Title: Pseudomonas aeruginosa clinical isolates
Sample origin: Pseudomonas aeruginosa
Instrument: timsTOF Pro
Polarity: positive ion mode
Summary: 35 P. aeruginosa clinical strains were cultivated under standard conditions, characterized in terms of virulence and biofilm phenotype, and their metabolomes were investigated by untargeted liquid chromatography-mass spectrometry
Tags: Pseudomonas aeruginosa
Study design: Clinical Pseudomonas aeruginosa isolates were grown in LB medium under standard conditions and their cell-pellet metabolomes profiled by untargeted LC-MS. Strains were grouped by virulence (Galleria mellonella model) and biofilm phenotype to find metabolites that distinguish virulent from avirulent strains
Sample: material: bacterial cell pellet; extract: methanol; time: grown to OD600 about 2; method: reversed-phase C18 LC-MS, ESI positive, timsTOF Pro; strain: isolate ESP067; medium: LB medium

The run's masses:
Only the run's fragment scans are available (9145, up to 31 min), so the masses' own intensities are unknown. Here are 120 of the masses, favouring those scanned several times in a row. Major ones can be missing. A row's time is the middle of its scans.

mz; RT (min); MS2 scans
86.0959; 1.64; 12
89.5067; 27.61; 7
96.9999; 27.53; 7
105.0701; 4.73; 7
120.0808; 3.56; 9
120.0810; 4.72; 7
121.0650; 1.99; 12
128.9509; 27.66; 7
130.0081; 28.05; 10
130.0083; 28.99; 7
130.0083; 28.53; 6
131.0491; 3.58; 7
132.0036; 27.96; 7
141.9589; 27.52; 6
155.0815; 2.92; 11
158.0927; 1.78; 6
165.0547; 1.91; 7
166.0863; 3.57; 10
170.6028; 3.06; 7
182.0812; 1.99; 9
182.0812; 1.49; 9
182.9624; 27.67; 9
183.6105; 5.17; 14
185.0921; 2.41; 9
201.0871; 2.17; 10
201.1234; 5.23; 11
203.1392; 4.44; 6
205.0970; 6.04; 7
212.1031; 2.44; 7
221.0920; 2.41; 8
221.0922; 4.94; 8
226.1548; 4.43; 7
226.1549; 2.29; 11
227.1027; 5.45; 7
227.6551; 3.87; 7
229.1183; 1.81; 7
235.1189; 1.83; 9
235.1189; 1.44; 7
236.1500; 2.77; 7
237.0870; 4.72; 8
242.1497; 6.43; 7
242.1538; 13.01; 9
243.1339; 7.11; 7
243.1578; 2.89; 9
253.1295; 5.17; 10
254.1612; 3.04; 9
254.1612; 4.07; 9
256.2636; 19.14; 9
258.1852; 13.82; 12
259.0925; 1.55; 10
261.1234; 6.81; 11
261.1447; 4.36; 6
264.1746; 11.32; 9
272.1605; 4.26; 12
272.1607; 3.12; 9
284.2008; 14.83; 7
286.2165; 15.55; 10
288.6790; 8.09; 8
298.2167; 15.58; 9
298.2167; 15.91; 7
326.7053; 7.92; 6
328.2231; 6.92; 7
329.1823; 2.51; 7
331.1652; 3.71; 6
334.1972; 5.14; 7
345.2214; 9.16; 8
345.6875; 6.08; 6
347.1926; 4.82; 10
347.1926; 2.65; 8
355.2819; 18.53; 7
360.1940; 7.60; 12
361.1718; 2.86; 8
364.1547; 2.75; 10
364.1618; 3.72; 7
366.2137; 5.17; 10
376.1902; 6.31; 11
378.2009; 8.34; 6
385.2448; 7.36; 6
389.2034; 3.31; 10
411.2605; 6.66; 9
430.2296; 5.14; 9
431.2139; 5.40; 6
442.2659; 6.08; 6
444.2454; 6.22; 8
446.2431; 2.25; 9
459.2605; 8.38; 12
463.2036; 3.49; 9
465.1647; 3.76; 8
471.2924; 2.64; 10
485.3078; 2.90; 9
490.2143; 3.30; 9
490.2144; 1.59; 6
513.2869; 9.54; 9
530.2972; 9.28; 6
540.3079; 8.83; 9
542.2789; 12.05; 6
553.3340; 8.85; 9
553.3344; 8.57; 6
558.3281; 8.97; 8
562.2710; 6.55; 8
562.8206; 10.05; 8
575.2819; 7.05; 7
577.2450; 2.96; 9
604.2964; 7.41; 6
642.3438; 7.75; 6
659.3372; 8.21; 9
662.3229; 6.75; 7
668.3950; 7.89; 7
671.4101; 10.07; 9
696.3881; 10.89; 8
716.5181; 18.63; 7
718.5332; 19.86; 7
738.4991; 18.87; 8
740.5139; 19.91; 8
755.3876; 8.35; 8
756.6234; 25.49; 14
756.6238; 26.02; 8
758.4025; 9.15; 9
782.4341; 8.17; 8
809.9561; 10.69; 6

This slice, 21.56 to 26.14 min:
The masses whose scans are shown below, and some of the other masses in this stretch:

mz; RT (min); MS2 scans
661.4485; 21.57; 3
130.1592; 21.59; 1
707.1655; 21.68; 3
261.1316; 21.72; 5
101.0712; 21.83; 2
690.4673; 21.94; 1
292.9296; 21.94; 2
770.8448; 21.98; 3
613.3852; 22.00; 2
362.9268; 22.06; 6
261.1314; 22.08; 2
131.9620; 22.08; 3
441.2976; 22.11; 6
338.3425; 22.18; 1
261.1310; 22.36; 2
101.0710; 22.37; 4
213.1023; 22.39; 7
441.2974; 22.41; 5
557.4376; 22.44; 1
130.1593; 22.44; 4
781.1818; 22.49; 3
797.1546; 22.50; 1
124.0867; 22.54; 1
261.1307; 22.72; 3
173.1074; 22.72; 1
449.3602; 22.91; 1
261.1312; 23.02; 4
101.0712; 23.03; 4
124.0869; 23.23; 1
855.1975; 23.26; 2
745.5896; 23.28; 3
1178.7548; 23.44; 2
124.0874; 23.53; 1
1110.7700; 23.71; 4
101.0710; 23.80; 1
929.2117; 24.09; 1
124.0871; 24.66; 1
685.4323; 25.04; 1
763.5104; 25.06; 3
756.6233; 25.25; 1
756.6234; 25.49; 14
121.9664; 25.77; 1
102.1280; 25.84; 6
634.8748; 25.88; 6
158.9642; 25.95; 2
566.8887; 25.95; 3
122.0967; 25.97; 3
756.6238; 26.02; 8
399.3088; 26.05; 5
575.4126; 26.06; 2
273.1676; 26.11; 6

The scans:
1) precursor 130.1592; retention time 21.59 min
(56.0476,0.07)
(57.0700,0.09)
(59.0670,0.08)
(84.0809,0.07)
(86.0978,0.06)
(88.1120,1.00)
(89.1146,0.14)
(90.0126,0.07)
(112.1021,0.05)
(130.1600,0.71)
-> The ion is C8H20N+. Class: Organonitrogen compounds.
Fragment ions: 57.0700 C4H9+ loss of C4H11N; 88.1120 C5H14N+ loss of C3H6; 130.1600 C8H20N+ (precursor)

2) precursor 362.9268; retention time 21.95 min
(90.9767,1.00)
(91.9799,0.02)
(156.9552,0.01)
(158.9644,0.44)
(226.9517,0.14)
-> Likely salt cluster ion.

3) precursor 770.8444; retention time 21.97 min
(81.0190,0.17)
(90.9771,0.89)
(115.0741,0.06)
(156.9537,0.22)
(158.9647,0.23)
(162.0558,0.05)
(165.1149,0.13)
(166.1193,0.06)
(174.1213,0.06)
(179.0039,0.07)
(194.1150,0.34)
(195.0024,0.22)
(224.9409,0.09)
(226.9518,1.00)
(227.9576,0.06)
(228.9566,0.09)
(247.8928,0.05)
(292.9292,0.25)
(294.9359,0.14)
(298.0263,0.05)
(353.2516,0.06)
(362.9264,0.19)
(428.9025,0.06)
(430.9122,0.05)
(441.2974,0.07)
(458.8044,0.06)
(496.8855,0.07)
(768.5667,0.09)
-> Likely salt cluster ion: C8H15O23P2Na10+. This scan alone may not settle the call.

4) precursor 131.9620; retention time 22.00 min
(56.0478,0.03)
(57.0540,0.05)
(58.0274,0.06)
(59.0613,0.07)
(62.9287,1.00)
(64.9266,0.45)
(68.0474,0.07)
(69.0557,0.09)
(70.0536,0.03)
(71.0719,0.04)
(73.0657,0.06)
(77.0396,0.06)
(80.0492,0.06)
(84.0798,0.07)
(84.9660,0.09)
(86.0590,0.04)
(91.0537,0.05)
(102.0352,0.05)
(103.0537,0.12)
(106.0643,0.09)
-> Likely inorganic or metal-containing ion.

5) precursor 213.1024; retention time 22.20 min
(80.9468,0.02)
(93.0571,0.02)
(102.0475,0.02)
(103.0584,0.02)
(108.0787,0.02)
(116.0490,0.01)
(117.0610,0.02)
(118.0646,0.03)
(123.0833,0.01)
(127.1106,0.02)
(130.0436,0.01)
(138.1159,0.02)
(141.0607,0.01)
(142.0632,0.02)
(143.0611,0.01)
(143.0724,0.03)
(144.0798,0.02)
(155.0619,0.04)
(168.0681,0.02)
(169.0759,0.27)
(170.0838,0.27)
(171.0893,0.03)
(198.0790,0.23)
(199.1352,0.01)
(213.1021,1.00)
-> [M+H]+, C13H12N2O, c1(OC)ccc2c(c1)[nH]c1c(C)nccc12, Harmine [level 2]. (Alkaloids and derivatives / Harmala alkaloids).
Fragment ions: 118.0646 C8H8N+ loss of C5H5NO; 143.0611 C9H7N2+ loss of C4H6O; 143.0724 C10H9N+•; 169.0759 C11H9N2+ loss of C2H4O; 170.0838 C11H10N2+•; 198.0790 C12H10N2O+•; 213.1021 C13H13N2O+ (precursor)

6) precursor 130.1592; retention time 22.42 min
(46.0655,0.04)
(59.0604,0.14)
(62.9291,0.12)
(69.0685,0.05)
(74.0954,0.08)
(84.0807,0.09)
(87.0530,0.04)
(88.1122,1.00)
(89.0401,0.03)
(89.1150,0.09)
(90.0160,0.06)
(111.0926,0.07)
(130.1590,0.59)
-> The ion is C8H20N+. Class: Organonitrogen compounds.
Fragment ions: 46.0655 C2H8N+ loss of C6H12; 88.1122 C5H14N+ loss of C3H6; 130.1590 C8H20N+ (precursor)

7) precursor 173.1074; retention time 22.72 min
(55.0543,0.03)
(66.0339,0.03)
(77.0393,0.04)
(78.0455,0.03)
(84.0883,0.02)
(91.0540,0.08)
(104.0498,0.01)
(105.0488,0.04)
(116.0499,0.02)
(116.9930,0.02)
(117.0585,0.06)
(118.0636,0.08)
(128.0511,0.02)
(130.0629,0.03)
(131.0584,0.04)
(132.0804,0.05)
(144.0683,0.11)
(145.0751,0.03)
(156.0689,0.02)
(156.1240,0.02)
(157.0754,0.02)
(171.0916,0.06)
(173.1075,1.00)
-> The ion is C11H13N2+.
Fragment ions: 55.0543 C4H7+; 66.0339 C4H4N+; 77.0393 C6H5+ loss of C5H8N2; 78.0455 C6H6+•; 91.0540 C7H7+ loss of C4H6N2; 104.0498 C7H6N+ loss of C4H7N; 116.0499 C8H6N+ loss of C3H7N; 132.0804 C9H10N+ loss of C2H3N; 144.0683 C9H8N2+•; 145.0751 C9H9N2+ loss of C2H4; 157.0754 C10H9N2+ loss of CH4; 173.1075 C11H13N2+ (precursor)

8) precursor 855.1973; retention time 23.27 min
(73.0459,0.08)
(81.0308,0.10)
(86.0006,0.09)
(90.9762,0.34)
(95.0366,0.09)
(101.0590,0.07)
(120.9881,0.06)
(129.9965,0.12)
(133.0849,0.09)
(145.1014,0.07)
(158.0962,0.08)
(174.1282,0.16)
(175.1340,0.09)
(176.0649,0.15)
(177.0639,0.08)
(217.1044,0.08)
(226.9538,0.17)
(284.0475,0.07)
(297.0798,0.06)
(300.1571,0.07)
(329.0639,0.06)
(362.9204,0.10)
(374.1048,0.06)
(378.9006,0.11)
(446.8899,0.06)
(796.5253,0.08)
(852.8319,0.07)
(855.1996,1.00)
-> Small ions: 174.1282 C12H16N+, 158.0962 C11H12N+, 145.1014 C11H13+.

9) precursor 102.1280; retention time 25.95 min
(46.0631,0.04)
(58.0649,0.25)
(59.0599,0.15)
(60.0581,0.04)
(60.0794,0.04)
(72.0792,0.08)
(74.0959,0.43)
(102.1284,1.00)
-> Tentatively Triethylamine, CCN(CC)CC (C6H15N, [M+H]+). Class: Organonitrogen compounds. This scan alone may not settle the call.
Chance of each structure for C6H15N [M+H]+: Triethylamine, CCN(CC)CC, p=56%; hexylamine, CCCCCCN, p=3%; something else, p=41%
Fragment ions: 58.0649 C3H8N+ loss of C3H8; 74.0959 C4H12N+ loss of C2H4; 102.1284 C6H16N+ (precursor)

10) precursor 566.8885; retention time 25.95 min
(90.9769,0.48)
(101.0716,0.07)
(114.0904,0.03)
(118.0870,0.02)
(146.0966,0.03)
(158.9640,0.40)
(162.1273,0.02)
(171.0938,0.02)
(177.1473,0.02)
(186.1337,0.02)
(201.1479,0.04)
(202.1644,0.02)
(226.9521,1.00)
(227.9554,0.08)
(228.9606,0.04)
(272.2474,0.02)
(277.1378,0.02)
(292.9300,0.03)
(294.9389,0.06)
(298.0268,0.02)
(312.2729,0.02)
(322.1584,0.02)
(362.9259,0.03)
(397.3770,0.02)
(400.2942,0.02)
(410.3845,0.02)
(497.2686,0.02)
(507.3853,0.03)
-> Likely salt cluster ion.

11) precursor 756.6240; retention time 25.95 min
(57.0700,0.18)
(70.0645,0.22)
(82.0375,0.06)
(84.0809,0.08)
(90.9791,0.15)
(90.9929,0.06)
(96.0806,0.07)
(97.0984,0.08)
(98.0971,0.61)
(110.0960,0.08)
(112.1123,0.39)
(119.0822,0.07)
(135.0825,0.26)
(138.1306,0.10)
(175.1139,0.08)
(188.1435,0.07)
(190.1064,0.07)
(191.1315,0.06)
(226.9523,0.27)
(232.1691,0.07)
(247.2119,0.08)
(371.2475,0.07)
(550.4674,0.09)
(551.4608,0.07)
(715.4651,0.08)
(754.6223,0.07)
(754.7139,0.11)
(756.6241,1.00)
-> Small ions: 112.1123 C7H14N+, 110.0960 C7H12N+, 98.0971 C6H12N+, 96.0806 C6H10N+, 84.0809 C5H10N+, 70.0645 C4H8N+, 57.0700 C4H9+.

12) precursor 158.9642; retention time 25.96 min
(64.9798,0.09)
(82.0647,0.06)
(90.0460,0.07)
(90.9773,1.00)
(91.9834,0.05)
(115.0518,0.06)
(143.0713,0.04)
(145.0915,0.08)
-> Likely salt cluster ion. This scan alone may not settle the call.

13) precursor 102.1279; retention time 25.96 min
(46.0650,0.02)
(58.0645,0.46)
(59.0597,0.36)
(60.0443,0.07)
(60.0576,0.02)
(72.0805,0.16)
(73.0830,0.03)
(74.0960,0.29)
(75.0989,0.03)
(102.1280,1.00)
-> Likely Triethylamine, CCN(CC)CC (C6H15N, [M+H]+). Class: Organonitrogen compounds.
Chance of each structure for C6H15N [M+H]+: Triethylamine, CCN(CC)CC, p=74%; something else, p=26%
Fragment ions: 46.0650 C2H8N+ loss of C4H8; 58.0645 C3H8N+ loss of C3H8; 72.0805 C4H10N+ loss of C2H6; 74.0960 C4H12N+ loss of C2H4; 102.1280 C6H16N+ (precursor)

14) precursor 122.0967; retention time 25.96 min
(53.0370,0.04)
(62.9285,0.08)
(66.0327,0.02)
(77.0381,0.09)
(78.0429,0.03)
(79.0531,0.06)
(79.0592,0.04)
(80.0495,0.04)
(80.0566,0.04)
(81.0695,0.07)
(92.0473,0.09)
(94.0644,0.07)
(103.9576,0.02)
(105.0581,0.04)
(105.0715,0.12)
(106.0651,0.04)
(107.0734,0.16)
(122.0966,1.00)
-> The ion is C8H12N+.

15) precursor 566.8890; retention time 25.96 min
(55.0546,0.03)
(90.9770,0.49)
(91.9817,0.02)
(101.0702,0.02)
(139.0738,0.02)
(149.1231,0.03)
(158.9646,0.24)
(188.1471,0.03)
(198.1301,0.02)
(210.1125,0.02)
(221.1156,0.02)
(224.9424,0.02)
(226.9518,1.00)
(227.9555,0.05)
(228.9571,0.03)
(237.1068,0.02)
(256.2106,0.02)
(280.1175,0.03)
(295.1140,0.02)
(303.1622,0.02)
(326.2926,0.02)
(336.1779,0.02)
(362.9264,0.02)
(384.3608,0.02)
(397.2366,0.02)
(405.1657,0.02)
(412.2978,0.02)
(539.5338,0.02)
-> Likely salt cluster ion.

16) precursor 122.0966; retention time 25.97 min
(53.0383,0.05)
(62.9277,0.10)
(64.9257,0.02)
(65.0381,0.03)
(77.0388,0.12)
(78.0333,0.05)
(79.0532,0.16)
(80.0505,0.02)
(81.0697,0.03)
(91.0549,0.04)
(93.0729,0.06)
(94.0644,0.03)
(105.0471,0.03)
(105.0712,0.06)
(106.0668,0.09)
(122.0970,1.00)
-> The ion is C8H12N+. This scan alone may not settle the call.

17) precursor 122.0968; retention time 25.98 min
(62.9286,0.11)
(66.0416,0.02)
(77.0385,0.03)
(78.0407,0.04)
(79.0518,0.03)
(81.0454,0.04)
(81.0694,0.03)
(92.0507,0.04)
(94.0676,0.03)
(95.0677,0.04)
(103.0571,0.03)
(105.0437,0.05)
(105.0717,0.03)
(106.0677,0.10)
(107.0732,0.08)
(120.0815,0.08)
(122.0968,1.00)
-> The ion is C8H12N+.

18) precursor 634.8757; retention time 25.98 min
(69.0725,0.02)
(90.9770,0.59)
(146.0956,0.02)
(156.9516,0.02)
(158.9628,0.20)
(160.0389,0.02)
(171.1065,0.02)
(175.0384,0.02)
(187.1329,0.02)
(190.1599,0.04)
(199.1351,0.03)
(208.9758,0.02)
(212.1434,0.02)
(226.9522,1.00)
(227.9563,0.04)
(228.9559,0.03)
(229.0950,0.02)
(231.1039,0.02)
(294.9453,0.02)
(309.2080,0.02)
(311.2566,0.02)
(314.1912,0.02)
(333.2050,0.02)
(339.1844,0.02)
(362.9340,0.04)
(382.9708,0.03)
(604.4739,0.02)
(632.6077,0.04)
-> Likely salt cluster ion.

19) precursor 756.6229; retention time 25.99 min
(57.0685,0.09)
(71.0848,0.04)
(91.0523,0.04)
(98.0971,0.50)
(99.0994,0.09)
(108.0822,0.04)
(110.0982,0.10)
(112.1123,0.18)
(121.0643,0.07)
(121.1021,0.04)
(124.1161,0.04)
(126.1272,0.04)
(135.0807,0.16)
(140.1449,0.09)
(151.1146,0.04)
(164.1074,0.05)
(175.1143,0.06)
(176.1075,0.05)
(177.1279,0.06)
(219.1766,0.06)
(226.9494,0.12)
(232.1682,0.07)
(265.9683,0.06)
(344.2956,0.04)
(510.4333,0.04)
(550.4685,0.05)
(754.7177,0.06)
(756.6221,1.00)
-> Small ions: 164.1074 C10H14NO+, 135.0807 C9H11O+, 126.1272 C8H16N+, 112.1123 C7H14N+, 98.0971 C6H12N+.

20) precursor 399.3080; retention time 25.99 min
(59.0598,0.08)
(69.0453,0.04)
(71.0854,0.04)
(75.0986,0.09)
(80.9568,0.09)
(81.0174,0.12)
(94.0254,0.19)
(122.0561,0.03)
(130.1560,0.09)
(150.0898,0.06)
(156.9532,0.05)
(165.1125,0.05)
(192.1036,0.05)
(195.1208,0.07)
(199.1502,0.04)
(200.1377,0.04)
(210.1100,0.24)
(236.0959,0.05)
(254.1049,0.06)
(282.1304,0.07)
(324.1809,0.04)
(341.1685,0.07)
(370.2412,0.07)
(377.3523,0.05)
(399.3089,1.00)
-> Small ions: 71.0854 C5H11+, 69.0453 C3H5N2+, 59.0598 C2H7N2+.

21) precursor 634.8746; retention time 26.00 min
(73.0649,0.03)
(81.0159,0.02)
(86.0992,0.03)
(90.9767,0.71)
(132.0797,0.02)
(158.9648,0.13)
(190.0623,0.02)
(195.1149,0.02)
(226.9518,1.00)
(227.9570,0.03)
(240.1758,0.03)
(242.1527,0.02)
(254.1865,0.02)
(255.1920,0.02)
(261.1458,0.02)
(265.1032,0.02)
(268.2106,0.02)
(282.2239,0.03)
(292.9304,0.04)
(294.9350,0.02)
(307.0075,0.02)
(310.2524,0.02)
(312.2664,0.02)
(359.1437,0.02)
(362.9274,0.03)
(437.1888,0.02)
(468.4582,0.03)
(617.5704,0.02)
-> Likely salt cluster ion.

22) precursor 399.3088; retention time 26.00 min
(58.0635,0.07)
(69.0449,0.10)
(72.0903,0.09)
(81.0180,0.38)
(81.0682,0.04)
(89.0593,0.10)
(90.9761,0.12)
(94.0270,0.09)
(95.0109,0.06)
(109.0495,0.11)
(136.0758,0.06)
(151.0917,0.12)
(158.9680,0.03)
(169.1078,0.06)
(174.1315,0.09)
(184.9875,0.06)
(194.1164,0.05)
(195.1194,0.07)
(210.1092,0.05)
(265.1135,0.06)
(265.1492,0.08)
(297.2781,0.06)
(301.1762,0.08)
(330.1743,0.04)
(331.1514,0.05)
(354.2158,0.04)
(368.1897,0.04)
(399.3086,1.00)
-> Small ions: 169.1078 C7H13N4O+, 136.0758 C8H10NO+, 109.0495 C3H9O4+, 89.0593 C4H9O2+, 69.0449 C3H5N2+.

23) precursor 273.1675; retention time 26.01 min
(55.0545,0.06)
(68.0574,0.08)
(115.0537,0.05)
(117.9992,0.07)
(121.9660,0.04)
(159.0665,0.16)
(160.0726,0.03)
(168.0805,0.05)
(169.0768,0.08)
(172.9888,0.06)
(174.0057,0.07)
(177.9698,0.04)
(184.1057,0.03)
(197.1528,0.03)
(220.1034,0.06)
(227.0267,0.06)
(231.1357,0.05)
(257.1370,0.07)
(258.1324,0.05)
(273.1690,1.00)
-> Small ions: 115.0537 C9H7+, 55.0545 C4H7+.

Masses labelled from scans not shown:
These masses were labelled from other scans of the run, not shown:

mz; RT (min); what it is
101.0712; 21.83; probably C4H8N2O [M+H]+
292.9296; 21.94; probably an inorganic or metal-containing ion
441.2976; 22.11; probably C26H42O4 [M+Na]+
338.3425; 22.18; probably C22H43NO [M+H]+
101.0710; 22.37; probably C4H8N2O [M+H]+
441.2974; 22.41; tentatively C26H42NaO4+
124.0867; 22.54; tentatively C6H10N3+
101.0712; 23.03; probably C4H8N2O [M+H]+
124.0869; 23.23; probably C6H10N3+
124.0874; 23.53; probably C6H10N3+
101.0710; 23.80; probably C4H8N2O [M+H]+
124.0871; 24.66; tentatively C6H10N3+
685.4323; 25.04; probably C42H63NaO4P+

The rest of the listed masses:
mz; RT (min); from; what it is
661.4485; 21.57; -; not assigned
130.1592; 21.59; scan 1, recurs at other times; C8H20N+ (perhaps background, or a peak's tail)
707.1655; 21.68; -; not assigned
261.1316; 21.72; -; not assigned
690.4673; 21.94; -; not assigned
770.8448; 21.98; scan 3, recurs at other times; probably a salt cluster ion (perhaps background, or a peak's tail)
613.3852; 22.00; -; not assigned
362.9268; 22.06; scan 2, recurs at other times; probably a salt cluster ion (perhaps background, or a peak's tail)
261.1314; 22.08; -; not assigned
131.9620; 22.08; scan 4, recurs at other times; probably an inorganic or metal-containing ion (perhaps background, or a peak's tail)
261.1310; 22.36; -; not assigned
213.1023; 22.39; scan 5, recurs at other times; putatively Harmine, C13H12N2O [M+H]+ (perhaps background, or a peak's tail)
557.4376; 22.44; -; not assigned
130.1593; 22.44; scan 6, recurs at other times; C8H20N+ (perhaps background, or a peak's tail)
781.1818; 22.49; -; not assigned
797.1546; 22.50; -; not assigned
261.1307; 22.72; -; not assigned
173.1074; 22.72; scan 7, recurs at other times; C11H13N2+ (perhaps background, or a peak's tail)
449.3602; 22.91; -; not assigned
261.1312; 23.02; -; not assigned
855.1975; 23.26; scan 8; not assigned
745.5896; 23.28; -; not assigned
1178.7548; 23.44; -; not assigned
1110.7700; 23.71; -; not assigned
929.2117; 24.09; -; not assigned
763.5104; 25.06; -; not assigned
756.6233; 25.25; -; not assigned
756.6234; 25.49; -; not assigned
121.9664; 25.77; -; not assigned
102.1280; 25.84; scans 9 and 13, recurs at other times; likely Triethylamine, C6H15N [M+H]+, usually a lab contaminant (perhaps background, or a peak's tail)
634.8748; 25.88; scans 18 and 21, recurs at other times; probably a salt cluster ion (perhaps background, or a peak's tail)
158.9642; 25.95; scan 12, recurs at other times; probably a salt cluster ion (perhaps background, or a peak's tail)
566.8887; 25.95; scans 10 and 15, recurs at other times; probably a salt cluster ion (perhaps background, or a peak's tail)
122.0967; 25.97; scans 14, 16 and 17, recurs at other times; probably C8H12N+ (perhaps background, or a peak's tail)
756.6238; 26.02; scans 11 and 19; not assigned
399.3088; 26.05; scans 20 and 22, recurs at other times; not assigned (perhaps background, or a peak's tail)
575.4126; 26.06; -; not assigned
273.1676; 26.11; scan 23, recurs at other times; not assigned (perhaps background, or a peak's tail)